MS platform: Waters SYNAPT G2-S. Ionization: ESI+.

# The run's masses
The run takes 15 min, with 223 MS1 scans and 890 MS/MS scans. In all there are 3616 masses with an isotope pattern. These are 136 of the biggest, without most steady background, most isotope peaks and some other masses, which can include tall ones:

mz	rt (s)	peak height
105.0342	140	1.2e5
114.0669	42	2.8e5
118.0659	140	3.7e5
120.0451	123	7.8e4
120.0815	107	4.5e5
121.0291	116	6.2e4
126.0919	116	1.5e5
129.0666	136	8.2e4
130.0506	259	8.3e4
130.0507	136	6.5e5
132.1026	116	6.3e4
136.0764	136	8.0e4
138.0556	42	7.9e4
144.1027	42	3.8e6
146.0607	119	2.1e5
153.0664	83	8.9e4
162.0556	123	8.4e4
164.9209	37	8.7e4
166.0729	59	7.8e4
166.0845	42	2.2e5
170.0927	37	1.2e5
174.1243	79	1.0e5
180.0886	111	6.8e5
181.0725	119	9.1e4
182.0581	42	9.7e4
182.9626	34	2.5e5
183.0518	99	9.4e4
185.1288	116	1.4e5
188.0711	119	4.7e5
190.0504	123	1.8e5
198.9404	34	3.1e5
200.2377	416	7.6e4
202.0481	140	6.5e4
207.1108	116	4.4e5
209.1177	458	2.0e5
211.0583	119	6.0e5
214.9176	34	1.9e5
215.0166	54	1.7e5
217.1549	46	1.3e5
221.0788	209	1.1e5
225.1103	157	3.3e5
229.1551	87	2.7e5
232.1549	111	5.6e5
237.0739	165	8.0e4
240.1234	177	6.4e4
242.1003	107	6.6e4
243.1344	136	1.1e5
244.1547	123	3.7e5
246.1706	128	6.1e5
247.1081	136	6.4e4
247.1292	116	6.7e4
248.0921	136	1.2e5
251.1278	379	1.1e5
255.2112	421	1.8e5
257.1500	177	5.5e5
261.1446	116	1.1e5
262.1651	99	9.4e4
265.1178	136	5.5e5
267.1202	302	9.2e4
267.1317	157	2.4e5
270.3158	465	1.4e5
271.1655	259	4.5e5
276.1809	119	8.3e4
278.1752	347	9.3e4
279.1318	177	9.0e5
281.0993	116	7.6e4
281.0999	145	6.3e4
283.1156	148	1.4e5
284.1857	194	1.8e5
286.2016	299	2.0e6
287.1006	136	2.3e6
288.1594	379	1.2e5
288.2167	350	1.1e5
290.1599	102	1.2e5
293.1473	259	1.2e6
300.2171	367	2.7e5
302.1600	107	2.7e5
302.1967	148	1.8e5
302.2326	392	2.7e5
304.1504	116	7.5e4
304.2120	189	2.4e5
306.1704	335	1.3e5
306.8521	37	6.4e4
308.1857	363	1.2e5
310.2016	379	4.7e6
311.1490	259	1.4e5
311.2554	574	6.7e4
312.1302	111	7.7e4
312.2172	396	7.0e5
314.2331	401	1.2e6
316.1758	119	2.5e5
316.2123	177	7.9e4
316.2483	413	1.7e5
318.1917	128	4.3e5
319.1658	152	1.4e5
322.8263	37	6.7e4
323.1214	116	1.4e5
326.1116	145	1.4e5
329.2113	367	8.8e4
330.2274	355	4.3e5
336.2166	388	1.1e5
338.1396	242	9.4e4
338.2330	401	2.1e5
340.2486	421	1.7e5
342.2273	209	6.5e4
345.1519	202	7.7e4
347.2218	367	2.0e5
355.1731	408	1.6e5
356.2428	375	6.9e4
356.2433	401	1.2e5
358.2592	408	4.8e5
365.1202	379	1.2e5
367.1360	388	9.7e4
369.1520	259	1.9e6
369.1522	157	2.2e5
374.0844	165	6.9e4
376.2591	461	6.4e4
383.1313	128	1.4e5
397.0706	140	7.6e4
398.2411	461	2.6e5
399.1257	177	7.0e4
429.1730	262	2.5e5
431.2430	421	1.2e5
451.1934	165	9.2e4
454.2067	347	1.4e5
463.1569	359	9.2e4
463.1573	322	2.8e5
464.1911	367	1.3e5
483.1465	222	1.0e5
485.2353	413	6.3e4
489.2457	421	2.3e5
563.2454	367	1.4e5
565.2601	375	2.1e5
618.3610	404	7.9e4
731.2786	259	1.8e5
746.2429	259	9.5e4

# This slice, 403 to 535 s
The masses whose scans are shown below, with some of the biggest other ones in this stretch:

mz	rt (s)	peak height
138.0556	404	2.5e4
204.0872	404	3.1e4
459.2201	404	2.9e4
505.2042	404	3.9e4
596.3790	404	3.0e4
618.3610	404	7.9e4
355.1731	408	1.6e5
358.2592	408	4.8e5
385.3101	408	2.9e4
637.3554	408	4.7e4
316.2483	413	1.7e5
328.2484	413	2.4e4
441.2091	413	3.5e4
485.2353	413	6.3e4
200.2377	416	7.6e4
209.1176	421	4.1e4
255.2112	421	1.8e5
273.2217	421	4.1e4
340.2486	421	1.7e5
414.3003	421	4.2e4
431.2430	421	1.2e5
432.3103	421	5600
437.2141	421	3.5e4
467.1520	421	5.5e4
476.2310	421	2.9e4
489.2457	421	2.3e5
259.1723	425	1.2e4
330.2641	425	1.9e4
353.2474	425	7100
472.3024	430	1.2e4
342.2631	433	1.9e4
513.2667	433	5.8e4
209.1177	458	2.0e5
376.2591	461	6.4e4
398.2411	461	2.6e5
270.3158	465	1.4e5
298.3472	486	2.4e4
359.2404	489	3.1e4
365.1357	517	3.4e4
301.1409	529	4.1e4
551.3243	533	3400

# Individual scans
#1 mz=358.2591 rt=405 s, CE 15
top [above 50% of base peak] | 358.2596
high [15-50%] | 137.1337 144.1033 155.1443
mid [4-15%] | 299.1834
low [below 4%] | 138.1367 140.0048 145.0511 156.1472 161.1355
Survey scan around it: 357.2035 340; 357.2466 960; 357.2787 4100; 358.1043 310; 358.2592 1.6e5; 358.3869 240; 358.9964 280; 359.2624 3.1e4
C19H36NO5+; most likely C19H35NO5 as [M+H]+. No structure assigned.
Assigned peaks:
  m/z 137.1337 C10H17+
  m/z 144.1033 C7H14NO2+
  m/z 145.0511 C6H9O4+
  m/z 155.1443 C10H19O+
  m/z 299.1834 C16H27O5+ loss of C3H9N
  m/z 358.2596 precursor

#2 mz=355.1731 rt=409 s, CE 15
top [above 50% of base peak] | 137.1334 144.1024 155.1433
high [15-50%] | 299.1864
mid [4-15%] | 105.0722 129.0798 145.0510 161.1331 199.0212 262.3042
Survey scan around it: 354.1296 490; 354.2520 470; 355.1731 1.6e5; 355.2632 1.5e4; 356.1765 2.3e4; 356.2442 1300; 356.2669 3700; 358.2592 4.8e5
C16H28NaO7+; most likely C16H28O7 as [M+Na]+. No structure assigned. This scan alone may not settle the call.
Assigned peaks:
  m/z 137.1334 C10H17+
  m/z 145.0510 C6H9O4+
  m/z 155.1433 C10H19O+
  m/z 161.1331 C12H17+
  m/z 199.0212 C6H8NaO6+
Possible structures for C16H28O7 [M+Na]+ (probability):
  CC1CCC(C(C)C)C(OC2OC(C(=O)O)C(O)C(O)C2O)C1, p=23%
  not listed, p=77%

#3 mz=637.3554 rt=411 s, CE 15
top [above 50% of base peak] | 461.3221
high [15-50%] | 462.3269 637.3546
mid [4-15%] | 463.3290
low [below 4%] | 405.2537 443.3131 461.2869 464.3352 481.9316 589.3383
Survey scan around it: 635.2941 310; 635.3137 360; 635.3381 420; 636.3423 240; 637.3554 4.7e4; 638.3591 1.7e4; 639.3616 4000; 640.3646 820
Best ion formula, uncertain: C32H54NaO11+. This scan alone may not settle the call.
Assigned peaks:
  m/z 461.3221 C26H46NaO5+
  m/z 637.3546 precursor

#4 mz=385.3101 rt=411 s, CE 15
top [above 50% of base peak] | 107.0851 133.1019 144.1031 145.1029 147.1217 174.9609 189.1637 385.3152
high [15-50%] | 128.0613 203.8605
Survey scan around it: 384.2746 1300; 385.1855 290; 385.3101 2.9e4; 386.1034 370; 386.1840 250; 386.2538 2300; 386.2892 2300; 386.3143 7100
Ion formula C26H41O2+; adduct and structure open. This scan alone may not settle the call. Some main peaks are unassigned, so the spectrum may be mixed.

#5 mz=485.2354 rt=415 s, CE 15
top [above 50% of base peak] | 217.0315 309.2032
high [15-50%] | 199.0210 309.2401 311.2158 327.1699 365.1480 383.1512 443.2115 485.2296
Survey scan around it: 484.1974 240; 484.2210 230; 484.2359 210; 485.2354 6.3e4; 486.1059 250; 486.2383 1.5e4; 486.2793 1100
Best ion formula, uncertain: C22H38NaO10+.
Assigned peaks:
  m/z 199.0210 C6H8NaO6+
  m/z 217.0315 C6H10NaO7+
  m/z 309.2032 C16H30NaO4+

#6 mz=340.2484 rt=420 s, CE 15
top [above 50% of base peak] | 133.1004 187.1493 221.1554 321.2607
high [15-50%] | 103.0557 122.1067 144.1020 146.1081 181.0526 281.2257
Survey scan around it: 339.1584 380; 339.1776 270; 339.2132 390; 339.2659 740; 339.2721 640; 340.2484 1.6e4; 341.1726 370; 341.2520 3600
No confident match or formula.

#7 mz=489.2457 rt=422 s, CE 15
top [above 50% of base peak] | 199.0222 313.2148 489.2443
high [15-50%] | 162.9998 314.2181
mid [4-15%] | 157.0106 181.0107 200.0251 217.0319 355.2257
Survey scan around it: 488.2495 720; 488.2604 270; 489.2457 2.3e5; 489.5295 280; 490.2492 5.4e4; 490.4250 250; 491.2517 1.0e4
Likely Androsterone glucuronide, CC12CCC3C(CCC4CC(OC5OC(C(=O)O)C(O)C(O)C5O)CCC43C)C1CCC2=O or a close isomer (C25H38O8, [M+Na]+).
Assigned peaks:
  m/z 157.0106 C4H6NaO5+
  m/z 162.9998 C6H4NaO4+
  m/z 181.0107 C6H6NaO5+
  m/z 217.0319 C6H10NaO7+
  m/z 313.2148 C19H30NaO2+
  m/z 489.2443 precursor

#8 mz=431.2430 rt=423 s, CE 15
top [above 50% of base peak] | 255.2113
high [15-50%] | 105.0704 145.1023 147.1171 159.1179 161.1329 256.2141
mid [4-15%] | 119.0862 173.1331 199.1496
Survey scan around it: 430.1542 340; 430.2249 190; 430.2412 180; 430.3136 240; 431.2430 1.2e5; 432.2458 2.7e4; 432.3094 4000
Likely Androsterone glucuronide, CC12CCC3C(CCC4CC(OC5OC(C(=O)O)C(O)C(O)C5O)CCC43C)C1CCC2=O or a close isomer (C25H38O8, [M+H-2H2O]+). Class: Steroids and steroid derivatives.
Assigned peaks:
  m/z 105.0704 C8H9+
  m/z 119.0862 C9H11+
  m/z 145.1023 C11H13+
  m/z 147.1171 C11H15+
  m/z 159.1179 C12H15+
  m/z 161.1329 C12H17+
  m/z 173.1331 C13H17+
  m/z 199.1496 C15H19+
  m/z 255.2113 C19H27+

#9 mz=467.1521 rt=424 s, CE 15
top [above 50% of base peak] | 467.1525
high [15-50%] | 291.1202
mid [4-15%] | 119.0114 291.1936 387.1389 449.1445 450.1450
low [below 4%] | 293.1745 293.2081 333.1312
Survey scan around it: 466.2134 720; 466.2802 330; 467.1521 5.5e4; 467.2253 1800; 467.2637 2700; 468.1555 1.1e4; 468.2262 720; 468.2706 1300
Best ion formula, uncertain: C20H28NaO11+.
Assigned peaks:
  m/z 119.0114 C5H4NaO2+
  m/z 291.1202 C14H20NaO5+
  m/z 387.1389 C19H24NaO7+ loss of CH4O4
  m/z 449.1445 C20H26NaO10+ loss of H2O
  m/z 467.1525 precursor

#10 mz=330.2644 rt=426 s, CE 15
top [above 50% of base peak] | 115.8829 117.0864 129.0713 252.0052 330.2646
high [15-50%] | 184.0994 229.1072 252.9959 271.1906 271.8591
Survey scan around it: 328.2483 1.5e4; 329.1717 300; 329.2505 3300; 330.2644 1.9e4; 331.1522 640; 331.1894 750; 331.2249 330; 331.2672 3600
Best ion formula, uncertain: C18H36NO4+. This scan alone may not settle the call. Some main peaks are unassigned, so the spectrum may be mixed.

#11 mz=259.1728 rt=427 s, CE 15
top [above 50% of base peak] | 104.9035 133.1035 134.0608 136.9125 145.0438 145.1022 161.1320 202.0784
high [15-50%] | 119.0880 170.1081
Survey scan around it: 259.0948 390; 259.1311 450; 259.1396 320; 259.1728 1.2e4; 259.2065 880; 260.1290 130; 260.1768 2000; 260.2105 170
Not annotated.

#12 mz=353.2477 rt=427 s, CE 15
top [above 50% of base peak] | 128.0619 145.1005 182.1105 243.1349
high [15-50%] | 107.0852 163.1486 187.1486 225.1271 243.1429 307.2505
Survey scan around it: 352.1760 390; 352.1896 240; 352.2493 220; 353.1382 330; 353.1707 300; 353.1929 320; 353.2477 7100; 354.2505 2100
Ion formula C24H33O2+; adduct and structure open. This scan alone may not settle the call. Some main peaks are unassigned, so the spectrum may be mixed.

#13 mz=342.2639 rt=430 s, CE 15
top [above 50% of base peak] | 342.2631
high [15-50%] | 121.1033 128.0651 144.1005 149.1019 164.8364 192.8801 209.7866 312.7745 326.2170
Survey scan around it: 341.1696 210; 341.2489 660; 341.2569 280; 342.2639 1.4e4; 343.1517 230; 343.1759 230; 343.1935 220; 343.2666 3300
Best ion formula, uncertain: C19H36NO4+. This scan alone may not settle the call. Some main peaks are unassigned, so the spectrum may be mixed.

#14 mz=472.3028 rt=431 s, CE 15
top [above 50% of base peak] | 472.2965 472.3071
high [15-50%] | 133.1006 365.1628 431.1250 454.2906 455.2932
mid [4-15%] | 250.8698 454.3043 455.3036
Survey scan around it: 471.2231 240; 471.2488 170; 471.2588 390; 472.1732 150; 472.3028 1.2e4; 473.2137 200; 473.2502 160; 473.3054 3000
Best ion formula, uncertain: C26H43NNaO5+. This scan alone may not settle the call.

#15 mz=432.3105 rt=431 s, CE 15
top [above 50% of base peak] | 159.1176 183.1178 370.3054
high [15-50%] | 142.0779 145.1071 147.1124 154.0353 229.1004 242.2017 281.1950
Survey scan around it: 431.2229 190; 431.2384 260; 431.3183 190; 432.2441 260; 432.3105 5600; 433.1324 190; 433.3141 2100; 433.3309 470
Best ion formula, uncertain: C26H42NO4+. Some main peaks are unassigned, so the spectrum may be mixed.

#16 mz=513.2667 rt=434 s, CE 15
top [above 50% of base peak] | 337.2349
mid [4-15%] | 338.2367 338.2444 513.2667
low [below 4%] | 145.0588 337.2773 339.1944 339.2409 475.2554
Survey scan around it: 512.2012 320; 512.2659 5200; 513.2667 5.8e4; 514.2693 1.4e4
C24H42NaO10+; most likely C24H42O10 as [M+Na]+. No structure assigned.
Assigned peaks:
  m/z 337.2349 C18H34NaO4+
  m/z 513.2667 precursor
Possible structures for C24H42O10 [M+Na]+ (probability):
  10-Hydroxy-octadec-12Z-enoate-9-glucuronide, CCCCCC=CCC(O)C(CCCCCCCC(=O)O)OC1OC(C(=O)O)C(O)C(O)C1O, p=9%
  9-Hydroxy-10-O-glucuronoside-12Z-octadecenoate, CCCCCC=CCC(OC1OC(C(=O)O)C(O)C(O)C1O)C(O)CCCCCCCC(=O)O, p=7%
  12-Hydroxy-13-O-glucuronoside-octadec-9Z-enoate, CCCCCC(O)C(CC=CCCCCCCCC(=O)O)OC1OC(C(=O)O)C(O)C(O)C1O, p=6%
  12-O-Glucuronoside-13-hydroxyoctadec-9Z-enoate, CCCCCC(OC1OC(C(=O)O)C(O)C(O)C1O)C(O)CC=CCCCCCCCC(=O)O, p=6%
  not listed, p=72%

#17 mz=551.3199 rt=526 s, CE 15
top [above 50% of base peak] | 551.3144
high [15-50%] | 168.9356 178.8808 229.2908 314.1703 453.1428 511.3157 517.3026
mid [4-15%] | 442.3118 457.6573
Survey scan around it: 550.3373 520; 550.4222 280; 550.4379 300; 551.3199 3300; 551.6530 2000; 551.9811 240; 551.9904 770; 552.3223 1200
Unassigned. The spectrum may be mixed.

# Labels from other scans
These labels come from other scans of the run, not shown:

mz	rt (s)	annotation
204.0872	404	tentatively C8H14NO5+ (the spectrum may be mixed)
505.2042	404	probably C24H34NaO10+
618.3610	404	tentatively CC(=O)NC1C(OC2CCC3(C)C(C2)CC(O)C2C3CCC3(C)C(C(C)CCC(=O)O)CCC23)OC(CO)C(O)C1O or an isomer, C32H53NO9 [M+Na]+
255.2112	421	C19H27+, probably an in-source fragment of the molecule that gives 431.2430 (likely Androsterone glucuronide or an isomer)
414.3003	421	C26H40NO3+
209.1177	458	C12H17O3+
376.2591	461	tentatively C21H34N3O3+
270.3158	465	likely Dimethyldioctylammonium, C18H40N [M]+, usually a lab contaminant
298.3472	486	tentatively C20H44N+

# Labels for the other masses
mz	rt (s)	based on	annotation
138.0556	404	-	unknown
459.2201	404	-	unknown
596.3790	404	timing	probably [M+H]+ of the molecule that gives 618.3610 (C32H53NO9)
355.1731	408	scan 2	probably C16H28O7 [M+Na]+
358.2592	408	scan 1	probably C19H35NO5 [M+H]+
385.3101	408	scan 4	probably C26H41O2+ (the spectrum may be mixed)
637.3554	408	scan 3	tentatively C32H54NaO11+
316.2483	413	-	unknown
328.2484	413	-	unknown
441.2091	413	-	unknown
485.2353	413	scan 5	tentatively C22H38NaO10+
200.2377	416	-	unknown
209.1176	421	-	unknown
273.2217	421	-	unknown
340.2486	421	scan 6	unknown
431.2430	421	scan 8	likely Androsterone glucuronide or an isomer, C25H38O8 [M+H-2H2O]+
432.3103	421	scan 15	tentatively C26H42NO4+ (the spectrum may be mixed)
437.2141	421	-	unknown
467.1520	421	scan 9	tentatively C20H28NaO11+
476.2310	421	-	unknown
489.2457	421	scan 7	likely Androsterone glucuronide or an isomer, C25H38O8 [M+Na]+
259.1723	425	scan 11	unknown
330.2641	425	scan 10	tentatively C18H36NO4+ (the spectrum may be mixed)
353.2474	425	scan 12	probably C24H33O2+ (the spectrum may be mixed)
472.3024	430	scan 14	tentatively C26H43NNaO5+
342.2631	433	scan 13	tentatively C19H36NO4+ (the spectrum may be mixed)
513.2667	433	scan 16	probably C24H42O10 [M+Na]+
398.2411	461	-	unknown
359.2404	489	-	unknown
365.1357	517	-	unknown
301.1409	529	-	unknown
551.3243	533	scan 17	unknown

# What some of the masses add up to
- At 404 s, 2 masses probably come from one molecule, tentatively CC(=O)NC1C(OC2CCC3(C)C(C2)CC(O)C2C3CCC3(C)C(C(C)CCC(=O)O)CCC23)OC(CO)C(O)C1O or an isomer (C32H53NO9): 618.3610 [M+Na]+ and 596.3790 [M+H]+.
- At 421 s, 2 masses probably come from one molecule, likely Androsterone glucuronide or an isomer (C25H38O8): 431.2430 [M+H-2H2O]+ and 255.2112 fragment.